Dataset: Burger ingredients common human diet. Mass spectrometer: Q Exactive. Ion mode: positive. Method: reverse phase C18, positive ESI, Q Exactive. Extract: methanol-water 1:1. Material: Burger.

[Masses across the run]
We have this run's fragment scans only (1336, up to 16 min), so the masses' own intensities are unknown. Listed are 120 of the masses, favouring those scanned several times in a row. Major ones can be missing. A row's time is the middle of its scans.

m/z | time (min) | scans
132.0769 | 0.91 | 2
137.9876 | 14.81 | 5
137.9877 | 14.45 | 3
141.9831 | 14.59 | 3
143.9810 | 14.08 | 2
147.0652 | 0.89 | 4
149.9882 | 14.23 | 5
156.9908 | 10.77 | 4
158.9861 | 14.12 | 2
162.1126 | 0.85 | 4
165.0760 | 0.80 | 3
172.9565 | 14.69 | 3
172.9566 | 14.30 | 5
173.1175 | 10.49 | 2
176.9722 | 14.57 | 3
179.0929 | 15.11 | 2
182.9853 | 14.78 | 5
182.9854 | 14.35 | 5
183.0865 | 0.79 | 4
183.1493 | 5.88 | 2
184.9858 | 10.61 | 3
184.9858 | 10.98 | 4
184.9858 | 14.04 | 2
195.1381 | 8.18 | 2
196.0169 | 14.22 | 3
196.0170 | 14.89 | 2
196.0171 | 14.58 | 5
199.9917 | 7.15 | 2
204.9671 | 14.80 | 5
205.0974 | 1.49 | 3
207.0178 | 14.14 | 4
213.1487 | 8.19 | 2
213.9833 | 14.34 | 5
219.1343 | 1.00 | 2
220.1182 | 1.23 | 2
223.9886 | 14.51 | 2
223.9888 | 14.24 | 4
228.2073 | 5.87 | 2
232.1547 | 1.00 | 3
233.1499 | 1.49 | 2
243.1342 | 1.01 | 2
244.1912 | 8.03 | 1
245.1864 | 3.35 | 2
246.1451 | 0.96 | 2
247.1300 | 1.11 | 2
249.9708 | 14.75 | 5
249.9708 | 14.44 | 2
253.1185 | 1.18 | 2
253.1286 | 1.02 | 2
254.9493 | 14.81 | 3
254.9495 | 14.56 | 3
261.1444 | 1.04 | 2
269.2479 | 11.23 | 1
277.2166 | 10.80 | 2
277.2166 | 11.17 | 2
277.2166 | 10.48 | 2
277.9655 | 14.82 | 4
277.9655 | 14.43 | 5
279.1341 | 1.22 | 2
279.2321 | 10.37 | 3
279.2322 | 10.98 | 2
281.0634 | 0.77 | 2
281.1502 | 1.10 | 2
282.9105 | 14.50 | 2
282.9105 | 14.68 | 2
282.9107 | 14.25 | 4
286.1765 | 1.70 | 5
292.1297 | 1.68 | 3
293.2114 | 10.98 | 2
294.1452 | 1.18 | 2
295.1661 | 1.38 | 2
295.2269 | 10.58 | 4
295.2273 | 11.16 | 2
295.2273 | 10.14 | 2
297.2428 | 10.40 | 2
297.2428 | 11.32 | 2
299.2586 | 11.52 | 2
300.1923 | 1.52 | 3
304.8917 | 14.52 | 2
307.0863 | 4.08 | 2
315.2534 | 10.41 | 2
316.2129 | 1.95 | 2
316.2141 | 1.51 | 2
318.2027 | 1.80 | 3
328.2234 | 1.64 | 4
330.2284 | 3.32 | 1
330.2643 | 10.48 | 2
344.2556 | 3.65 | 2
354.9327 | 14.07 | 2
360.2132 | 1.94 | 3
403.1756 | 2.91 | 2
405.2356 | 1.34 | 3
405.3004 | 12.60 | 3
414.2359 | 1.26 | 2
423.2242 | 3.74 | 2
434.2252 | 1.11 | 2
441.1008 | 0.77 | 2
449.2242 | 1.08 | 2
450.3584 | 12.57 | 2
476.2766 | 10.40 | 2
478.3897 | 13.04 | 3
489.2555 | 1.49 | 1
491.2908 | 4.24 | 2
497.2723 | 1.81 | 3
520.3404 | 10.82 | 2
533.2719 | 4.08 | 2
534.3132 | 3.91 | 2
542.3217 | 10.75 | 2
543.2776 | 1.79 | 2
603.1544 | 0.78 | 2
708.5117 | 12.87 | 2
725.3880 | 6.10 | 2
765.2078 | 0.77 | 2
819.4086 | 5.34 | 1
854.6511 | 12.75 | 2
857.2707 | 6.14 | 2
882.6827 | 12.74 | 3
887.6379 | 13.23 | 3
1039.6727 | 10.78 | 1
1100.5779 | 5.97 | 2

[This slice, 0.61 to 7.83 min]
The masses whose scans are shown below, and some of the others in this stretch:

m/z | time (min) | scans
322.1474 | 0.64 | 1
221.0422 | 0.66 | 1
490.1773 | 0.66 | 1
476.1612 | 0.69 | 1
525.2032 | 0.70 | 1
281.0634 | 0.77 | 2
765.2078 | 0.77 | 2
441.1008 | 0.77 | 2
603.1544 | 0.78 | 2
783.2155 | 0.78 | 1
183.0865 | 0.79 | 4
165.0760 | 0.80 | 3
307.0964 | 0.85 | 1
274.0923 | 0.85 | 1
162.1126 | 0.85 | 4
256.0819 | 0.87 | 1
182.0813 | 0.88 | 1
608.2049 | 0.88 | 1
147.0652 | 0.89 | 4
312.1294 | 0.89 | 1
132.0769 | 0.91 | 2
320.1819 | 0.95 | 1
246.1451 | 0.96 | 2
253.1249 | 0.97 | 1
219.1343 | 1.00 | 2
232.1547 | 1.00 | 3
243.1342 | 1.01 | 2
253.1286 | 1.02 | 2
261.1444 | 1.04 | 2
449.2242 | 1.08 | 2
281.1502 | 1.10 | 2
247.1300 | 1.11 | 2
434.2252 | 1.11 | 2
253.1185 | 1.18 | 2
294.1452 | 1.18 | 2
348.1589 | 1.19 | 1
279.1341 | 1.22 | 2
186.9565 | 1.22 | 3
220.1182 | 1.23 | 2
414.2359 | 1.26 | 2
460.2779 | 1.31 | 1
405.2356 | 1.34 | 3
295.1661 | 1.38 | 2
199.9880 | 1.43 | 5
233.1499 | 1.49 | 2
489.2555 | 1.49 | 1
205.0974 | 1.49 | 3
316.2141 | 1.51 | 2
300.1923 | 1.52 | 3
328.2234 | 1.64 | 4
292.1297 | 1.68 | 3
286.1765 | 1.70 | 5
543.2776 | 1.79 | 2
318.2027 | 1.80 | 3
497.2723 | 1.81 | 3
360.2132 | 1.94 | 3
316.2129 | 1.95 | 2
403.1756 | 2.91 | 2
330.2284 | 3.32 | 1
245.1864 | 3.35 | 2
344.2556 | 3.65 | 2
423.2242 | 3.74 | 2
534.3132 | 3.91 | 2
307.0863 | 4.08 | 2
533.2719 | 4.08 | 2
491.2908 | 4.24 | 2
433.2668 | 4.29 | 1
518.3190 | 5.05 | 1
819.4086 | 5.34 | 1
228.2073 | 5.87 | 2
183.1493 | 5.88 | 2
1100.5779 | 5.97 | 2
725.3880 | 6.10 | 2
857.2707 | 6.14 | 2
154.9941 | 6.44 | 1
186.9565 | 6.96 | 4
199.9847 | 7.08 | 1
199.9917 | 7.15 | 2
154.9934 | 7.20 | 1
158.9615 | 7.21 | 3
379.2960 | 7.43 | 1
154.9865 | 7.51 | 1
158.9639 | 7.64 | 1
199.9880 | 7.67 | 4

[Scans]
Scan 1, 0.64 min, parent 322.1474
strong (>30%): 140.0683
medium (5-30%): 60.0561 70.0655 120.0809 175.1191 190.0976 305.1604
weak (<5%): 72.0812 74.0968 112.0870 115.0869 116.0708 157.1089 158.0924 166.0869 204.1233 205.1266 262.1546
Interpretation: Low-mass fragments fit 120.0809 C8H10N+, 70.0655 C4H8N+. Possible markers: 120.0809 (phenylalanine immonium), 70.0655 (proline immonium). Formula: undetermined. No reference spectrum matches.

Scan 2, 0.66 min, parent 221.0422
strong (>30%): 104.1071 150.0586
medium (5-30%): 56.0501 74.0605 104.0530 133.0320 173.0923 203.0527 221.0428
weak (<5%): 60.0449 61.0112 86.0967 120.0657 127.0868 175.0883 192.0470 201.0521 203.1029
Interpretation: Low-mass fragments fit 74.0605 C3H8NO+. Formula: undetermined. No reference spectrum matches.

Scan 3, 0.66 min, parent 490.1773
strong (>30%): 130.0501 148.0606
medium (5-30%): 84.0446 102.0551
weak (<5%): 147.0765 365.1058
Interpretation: Probably not a sample metabolite as such: magnesium adduct ion, MgC17H30N4O11+. (p = 0.56)

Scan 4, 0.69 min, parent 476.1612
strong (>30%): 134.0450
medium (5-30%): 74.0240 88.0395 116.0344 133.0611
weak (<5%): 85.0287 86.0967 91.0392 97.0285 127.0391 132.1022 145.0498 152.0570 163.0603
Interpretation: Low-mass fragments fit 116.0344 C4H6NO3+, 88.0395 C3H6NO2+, 74.0240 C2H4NO2+. Candidate ion formulas, none certain: C29H22N3O4+ 0.32. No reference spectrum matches.

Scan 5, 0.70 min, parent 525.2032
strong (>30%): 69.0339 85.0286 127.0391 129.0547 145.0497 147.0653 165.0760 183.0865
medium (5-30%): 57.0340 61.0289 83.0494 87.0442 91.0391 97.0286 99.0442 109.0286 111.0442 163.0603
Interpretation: Peaks explained: 183.0865 C6H15O6+, 85.0286 C4H5O2+, 69.0339 C4H5O+. Likely formula C18H36O17 ([M+H]+, ion C18H37O17+). (p = 0.89) Likely class: Fatty Acyls.

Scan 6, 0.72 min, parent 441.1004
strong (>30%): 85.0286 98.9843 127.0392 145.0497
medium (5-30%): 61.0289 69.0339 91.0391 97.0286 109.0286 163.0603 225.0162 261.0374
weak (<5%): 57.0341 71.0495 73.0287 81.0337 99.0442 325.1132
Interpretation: Losses from the precursor: C6H12O6 to 261.0374. Assigned product ions: 98.9843 H4O4P+, 85.0286 C4H5O2+. Likely formula C12H25O15P ([M+H]+, ion C12H26O15P+). (p = 0.86)

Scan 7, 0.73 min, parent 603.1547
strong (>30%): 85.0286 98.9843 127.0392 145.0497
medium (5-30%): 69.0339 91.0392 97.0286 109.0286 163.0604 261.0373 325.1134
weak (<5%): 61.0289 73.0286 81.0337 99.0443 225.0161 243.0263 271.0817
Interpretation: Low-mass fragments fit 163.0604 C6H11O5+, 145.0497 C6H9O4+, 127.0392 C6H7O3+, 97.0286 C5H5O2+, 85.0286 C4H5O2+. Possible markers: 163.0604 (hexose oxonium). Candidate ion formulas, none certain: C29H33O10P2+ 0.13. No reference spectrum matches.

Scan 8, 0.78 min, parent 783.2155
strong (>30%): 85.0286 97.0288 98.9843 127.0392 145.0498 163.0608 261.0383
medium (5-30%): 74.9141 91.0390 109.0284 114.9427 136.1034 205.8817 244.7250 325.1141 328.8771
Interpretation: Low-mass fragments fit 163.0608 C6H11O5+, 145.0498 C6H9O4+, 127.0392 C6H7O3+, 97.0288 C5H5O2+, 85.0286 C4H5O2+. Possible markers: 163.0608 (hexose oxonium). Formula: undetermined. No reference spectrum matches.

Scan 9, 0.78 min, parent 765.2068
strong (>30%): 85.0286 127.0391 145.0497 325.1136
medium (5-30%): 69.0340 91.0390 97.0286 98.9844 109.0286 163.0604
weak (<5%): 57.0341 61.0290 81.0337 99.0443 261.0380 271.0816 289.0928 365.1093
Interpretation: Low-mass fragments fit 163.0604 C6H11O5+, 145.0497 C6H9O4+, 127.0391 C6H7O3+, 97.0286 C5H5O2+, 85.0286 C4H5O2+. Possible markers: 163.0604 (hexose oxonium). Formula: undetermined. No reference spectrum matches.

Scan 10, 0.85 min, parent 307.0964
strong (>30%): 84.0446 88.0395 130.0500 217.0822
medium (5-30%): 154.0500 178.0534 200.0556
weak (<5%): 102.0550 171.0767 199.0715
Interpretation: Assigned product ions: 217.0822 C8H13N2O5+, 130.0500 C5H8NO3+, 88.0395 C3H6NO2+. [M+H]+ of C11H18N2O6S; best candidate, uncertain: Glutamyl-S-(C3H5)-Cysteine sulfoxide, CC=C[S+]([O-])CC(NC(=O)CCC(N)C(=O)O)C(=O)O. (p = 0.60). Likely class: Carboxylic acids and derivatives.
Structure candidates for C11H18N2O6S [M+H]+, most likely first: Glutamyl-S-(C3H5)-Cysteine sulfoxide, CC=C[S+]([O-])CC(NC(=O)CCC(N)C(=O)O)C(=O)O, p=60%; other, p=40%

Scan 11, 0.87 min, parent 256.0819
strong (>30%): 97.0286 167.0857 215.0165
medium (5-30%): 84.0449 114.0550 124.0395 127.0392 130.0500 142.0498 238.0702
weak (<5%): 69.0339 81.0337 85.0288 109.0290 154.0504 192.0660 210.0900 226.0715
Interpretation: Losses from the precursor: H2O to 238.0702, C5H8O4 to 124.0395. Fragment formulas: 142.0498 C6H8NO3+, 130.0500 C5H8NO3+, 124.0395 C6H6NO2+, 114.0550 C5H8NO2+, 97.0286 C5H5O2+, 84.0449 C4H6NO+. Tentative composition C11H14NO6+. Much of the strong signal is not assigned to this ion.

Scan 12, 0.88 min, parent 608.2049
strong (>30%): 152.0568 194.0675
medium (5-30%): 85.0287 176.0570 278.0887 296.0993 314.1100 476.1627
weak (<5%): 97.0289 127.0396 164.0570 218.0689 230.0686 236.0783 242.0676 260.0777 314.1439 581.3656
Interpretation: Losses from the precursor: C5H8O4 to 476.1627. Assigned ions: 314.1100 C11H16N5O6+, 296.0993 C11H14N5O5+, 278.0887 C11H12N5O4+, 194.0675 C7H8N5O2+, 176.0570 C7H6N5O+, 152.0568 C5H6N5O+. Likely formula C22H33N5O15 ([M+H]+, ion C22H34N5O15+). (p = 0.82)

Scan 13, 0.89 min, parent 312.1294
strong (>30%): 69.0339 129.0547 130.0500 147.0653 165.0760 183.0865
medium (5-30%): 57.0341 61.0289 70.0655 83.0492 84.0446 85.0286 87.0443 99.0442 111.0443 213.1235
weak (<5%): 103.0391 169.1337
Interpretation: Losses from the precursor: C5H7NO3 to 183.0865. Fragments: 183.0865 C6H15O6+, 165.0760 C6H13O5+, 147.0653 C6H11O4+, 130.0500 C5H8NO3+, 129.0547 C6H9O3+, 69.0339 C4H5O+. [M+H]+ of C11H21NO9; best candidate, uncertain: NC(CCC(=O)OCC(O)C(O)C(O)C(O)CO)C(=O)O. (p = 0.62). Likely class: Carboxylic acids and derivatives.
Structure candidates for C11H21NO9 [M+H]+, most likely first: NC(CCC(=O)OCC(O)C(O)C(O)C(O)CO)C(=O)O, p=62%; other, p=38%

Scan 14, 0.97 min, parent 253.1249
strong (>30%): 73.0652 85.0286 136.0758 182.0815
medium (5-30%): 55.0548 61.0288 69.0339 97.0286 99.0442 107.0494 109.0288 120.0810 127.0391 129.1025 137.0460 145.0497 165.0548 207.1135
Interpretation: Low-mass fragments fit 109.0288 C6H5O2+, 97.0286 C5H5O2+, 85.0286 C4H5O2+, 73.0652 C4H9O+, 69.0339 C4H5O+. Formula: undetermined. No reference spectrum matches.

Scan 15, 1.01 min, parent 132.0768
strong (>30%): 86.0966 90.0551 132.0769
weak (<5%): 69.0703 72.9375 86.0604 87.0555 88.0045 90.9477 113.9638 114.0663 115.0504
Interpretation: Likely Creatine, CN(CC(=O)O)C(=N)N (C4H9N3O2, [M+H]+). (p = 0.87). Likely class: Carboxylic acids and derivatives.
Structure candidates for C4H9N3O2 [M+H]+, most likely first: Creatine, CN(CC(=O)O)C(=N)N, p=87%; other, p=13%

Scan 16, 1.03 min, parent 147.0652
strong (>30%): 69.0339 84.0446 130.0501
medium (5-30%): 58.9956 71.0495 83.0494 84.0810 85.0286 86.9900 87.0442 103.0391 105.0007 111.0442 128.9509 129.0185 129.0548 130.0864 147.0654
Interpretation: Losses from the precursor: 2 H2O to 111.0442, CH2O2 + H2O to 83.0494. Low-mass fragments fit 85.0286 C4H5O2+, 84.0810 C5H10N+, 84.0446 C4H6NO+, 83.0494 C5H7O+, 69.0339 C4H5O+. Possible markers: 84.0810 (lysine or pipecolate immonium), 84.0446 (glutamate or glutamine fragment). Formula: undetermined. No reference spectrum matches.

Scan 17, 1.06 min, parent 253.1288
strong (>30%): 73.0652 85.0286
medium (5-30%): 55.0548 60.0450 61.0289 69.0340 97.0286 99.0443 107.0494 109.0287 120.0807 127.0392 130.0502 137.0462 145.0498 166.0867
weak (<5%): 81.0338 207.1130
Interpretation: Losses from the precursor: C6H12O6 to 73.0652. Low-mass fragments fit 166.0867 C9H12NO2+, 137.0462 C5H5N4O+, 120.0807 C8H10N+, 73.0652 C4H9O+, 61.0289 C2H5O2+. Formula: undetermined. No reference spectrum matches.

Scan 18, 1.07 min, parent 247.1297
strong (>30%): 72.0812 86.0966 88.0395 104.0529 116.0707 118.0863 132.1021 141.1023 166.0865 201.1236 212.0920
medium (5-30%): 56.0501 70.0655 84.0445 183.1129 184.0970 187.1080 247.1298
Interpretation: Losses from the precursor: H2O + NH3 to 212.0920, CH2O2 to 201.1236, C2H4O2 to 187.1080, C5H7NO3 to 118.0863. Fragment formulas: 201.1236 C9H17N2O3+, 132.1021 C6H14NO2+, 116.0707 C5H10NO2+, 88.0395 C3H6NO2+, 86.0966 C5H12N+, 72.0812 C4H10N+. Tentatively Asp-Ile, CCC(C)C(NC(=O)C(N)CC(=O)O)C(=O)O or a related isomer (C10H18N2O5, [M+H]+). (p = 0.63) Likely class: Carboxylic acids and derivatives.

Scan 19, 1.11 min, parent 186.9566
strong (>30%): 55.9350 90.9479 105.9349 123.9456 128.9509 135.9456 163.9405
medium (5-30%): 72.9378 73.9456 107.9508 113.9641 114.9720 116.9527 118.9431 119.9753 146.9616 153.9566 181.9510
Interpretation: Likely inorganic or metal-containing ion. (p = 0.80)

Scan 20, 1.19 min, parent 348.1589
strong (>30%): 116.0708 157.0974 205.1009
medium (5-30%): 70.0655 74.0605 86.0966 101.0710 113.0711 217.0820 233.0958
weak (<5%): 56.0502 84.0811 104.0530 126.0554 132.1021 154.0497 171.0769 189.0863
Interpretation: Peaks explained: 157.0974 C7H13N2O2+, 116.0708 C5H10NO2+. Tentatively Thr-Met-Pro, CSCCC(NC(=O)C(N)C(C)O)C(=O)N1CCCC1C(=O)O or a related isomer (C14H25N3O5S, [M+H]+). (p = 0.53) Likely class: Carboxylic acids and derivatives.

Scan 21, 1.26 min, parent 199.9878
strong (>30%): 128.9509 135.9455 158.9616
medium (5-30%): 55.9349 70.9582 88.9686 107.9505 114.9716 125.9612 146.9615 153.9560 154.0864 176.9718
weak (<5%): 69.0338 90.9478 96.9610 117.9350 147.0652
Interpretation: Likely inorganic or metal-containing ion. (p = 0.80)

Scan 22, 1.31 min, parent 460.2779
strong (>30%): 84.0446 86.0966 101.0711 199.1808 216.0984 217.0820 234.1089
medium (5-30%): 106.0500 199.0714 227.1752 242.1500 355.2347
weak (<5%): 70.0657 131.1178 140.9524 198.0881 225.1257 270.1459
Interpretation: Low-mass fragments fit 106.0500 C3H8NO3+, 101.0711 C4H9N2O+, 86.0966 C5H12N+, 84.0446 C4H6NO+. Possible markers: 86.0966 (leucine or isoleucine immonium), 84.0446 (glutamate or glutamine fragment). Formula: undetermined. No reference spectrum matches.

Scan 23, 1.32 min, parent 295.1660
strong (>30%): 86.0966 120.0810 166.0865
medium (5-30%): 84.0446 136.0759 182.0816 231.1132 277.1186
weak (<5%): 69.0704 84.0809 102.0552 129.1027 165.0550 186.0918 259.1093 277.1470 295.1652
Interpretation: Fragments: 166.0865 C9H12NO2+, 120.0810 C8H10N+, 86.0966 C5H12N+. Tentatively H-Leu-Tyr-OH, CC(C)CC(N)C(=O)NC(Cc1ccc(O)cc1)C(=O)O or a related isomer (C15H22N2O4, [M+H]+). (p = 0.56) Likely class: Carboxylic acids and derivatives.

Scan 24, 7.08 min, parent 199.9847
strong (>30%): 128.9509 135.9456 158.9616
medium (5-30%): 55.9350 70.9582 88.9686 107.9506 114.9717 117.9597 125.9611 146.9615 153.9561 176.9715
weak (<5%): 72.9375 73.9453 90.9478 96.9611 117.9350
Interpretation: Likely inorganic or metal-containing ion. (p = 0.80)

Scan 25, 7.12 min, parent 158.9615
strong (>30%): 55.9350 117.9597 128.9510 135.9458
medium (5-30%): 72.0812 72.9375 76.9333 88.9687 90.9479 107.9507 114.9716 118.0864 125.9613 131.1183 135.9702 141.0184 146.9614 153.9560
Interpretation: Likely salt cluster ion. (p = 0.80)

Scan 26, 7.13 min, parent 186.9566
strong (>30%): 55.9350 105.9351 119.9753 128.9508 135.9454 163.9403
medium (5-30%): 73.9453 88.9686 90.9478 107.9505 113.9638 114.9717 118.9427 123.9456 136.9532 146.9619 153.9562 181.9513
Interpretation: Likely inorganic or metal-containing ion. (p = 0.80)

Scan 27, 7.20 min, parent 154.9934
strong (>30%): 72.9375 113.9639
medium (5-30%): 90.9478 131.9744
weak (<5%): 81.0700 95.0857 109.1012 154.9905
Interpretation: Likely inorganic or metal-containing ion. (p = 0.80)

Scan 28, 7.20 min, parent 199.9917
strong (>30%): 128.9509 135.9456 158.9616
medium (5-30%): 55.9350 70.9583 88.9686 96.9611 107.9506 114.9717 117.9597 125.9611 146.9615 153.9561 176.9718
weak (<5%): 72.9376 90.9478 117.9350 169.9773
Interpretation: Likely inorganic or metal-containing ion. (p = 0.80)

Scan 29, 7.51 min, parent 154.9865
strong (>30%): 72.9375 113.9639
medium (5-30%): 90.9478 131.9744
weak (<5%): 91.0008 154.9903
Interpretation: Likely inorganic or metal-containing ion. (p = 0.80)

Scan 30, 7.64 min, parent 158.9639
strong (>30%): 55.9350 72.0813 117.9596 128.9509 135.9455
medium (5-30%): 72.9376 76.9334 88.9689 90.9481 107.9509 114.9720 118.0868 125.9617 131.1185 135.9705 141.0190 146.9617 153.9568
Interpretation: Likely salt cluster ion. (p = 0.80)

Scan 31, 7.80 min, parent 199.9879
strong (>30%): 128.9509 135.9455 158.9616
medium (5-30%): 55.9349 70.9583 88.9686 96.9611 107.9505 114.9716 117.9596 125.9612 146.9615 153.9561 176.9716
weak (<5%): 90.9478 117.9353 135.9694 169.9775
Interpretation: Likely inorganic or metal-containing ion. (p = 0.80)

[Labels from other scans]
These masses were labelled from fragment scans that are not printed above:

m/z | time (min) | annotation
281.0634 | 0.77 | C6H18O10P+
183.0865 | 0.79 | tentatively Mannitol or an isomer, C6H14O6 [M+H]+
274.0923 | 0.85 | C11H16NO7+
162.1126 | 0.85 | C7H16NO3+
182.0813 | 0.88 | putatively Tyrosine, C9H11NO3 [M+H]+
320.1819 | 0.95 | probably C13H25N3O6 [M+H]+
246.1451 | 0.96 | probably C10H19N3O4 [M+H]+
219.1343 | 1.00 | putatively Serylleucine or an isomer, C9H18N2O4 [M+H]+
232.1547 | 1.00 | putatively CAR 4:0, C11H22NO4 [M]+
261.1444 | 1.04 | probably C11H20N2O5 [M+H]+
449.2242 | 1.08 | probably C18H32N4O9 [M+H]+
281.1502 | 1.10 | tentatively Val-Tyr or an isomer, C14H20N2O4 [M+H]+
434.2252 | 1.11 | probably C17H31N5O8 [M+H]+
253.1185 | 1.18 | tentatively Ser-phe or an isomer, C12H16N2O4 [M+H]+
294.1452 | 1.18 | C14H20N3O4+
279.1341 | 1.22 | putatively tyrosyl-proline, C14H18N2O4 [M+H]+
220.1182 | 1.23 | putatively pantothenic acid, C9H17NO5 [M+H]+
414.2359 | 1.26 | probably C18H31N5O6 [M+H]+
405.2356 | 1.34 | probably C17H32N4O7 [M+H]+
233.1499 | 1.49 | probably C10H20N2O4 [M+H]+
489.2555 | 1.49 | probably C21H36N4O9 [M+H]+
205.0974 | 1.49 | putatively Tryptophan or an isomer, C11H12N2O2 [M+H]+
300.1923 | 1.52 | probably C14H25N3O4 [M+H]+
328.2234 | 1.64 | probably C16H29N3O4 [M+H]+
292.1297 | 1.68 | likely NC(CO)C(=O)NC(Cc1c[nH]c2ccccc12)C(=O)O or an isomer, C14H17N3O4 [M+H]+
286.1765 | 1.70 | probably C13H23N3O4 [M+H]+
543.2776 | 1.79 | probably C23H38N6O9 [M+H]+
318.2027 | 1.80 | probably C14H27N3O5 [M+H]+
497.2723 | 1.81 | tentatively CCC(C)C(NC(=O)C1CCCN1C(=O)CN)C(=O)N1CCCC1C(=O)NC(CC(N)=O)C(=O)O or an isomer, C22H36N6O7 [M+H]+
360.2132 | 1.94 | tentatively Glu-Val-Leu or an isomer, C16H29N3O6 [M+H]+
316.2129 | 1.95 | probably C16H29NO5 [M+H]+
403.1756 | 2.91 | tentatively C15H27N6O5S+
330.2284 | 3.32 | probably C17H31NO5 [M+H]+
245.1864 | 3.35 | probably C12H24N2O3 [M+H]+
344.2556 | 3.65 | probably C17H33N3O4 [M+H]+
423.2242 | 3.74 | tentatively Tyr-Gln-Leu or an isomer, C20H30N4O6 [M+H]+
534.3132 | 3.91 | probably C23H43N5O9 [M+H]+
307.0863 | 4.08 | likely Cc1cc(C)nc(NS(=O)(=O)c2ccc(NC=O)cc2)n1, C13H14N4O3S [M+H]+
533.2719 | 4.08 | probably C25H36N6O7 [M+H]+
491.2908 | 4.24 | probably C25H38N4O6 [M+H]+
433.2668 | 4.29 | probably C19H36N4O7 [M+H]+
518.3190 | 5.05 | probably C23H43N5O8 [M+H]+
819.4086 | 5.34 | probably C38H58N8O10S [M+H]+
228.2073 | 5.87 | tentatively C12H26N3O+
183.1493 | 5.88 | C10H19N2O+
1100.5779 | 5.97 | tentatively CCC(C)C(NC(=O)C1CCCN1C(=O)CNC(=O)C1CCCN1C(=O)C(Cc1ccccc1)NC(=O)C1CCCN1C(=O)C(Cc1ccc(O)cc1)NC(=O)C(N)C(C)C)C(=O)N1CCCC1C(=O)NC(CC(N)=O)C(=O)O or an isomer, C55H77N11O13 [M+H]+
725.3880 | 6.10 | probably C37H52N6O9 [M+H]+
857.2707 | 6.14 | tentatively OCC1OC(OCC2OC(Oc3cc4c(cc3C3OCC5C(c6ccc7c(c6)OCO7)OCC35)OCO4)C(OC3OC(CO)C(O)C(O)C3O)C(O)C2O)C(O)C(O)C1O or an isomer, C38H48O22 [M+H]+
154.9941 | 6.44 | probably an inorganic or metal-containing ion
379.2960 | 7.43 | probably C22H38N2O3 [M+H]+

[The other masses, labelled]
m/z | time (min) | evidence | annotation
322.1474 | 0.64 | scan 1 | unknown
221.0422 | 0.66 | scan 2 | unknown
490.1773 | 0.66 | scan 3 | probably a magnesium adduct ion
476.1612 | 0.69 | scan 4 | unknown
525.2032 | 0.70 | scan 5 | probably C18H36O17 [M+H]+
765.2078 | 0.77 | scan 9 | unknown
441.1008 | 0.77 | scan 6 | probably C12H25O15P [M+H]+
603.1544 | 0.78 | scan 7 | unknown
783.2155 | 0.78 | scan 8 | unknown
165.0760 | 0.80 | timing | probably [M+H-H2O]+ of the molecule that gives 183.0865 (tentatively Mannitol or an isomer)
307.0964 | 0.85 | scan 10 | tentatively Glutamyl-S-(C3H5)-Cysteine sulfoxide, C11H18N2O6S [M+H]+
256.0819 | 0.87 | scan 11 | tentatively C11H14NO6+ (the spectrum may be mixed)
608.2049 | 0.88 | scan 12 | probably C22H33N5O15 [M+H]+
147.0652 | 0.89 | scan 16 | unknown
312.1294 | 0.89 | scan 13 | tentatively NC(CCC(=O)OCC(O)C(O)C(O)C(O)CO)C(=O)O, C11H21NO9 [M+H]+
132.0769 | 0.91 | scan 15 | likely Creatine, C4H9N3O2 [M+H]+
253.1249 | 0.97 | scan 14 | unknown
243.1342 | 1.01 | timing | probably [M+H-H2O]+ of the molecule that gives 261.1444 (C11H20N2O5)
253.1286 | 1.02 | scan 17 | unknown
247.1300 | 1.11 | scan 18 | tentatively Asp-Ile or an isomer, C10H18N2O5 [M+H]+
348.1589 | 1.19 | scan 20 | tentatively Thr-Met-Pro or an isomer, C14H25N3O5S [M+H]+
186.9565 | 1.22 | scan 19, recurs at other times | probably an inorganic or metal-containing ion (perhaps background, or a peak's tail)
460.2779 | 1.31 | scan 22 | unknown
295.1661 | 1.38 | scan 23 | tentatively H-Leu-Tyr-OH or an isomer, C15H22N2O4 [M+H]+
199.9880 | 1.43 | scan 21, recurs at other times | probably an inorganic or metal-containing ion (perhaps background, or a peak's tail)
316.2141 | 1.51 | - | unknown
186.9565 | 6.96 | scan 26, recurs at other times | probably an inorganic or metal-containing ion (perhaps background, or a peak's tail)
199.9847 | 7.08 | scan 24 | probably an inorganic or metal-containing ion
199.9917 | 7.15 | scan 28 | probably an inorganic or metal-containing ion
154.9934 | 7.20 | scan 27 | probably an inorganic or metal-containing ion
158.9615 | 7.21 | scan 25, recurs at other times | probably a salt cluster ion (perhaps background, or a peak's tail)
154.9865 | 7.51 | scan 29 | probably an inorganic or metal-containing ion
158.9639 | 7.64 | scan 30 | probably a salt cluster ion
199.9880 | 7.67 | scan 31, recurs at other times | probably an inorganic or metal-containing ion (perhaps background, or a peak's tail)

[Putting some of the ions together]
- At 0.79 min, 2 masses probably come from one molecule, tentatively Mannitol or an isomer (C6H14O6): 183.0865 [M+H]+ and 165.0760 [M+H-H2O]+.
- At 1.04 min, 2 masses probably come from one molecule, C11H20N2O5: 261.1444 [M+H]+ and 243.1342 [M+H-H2O]+.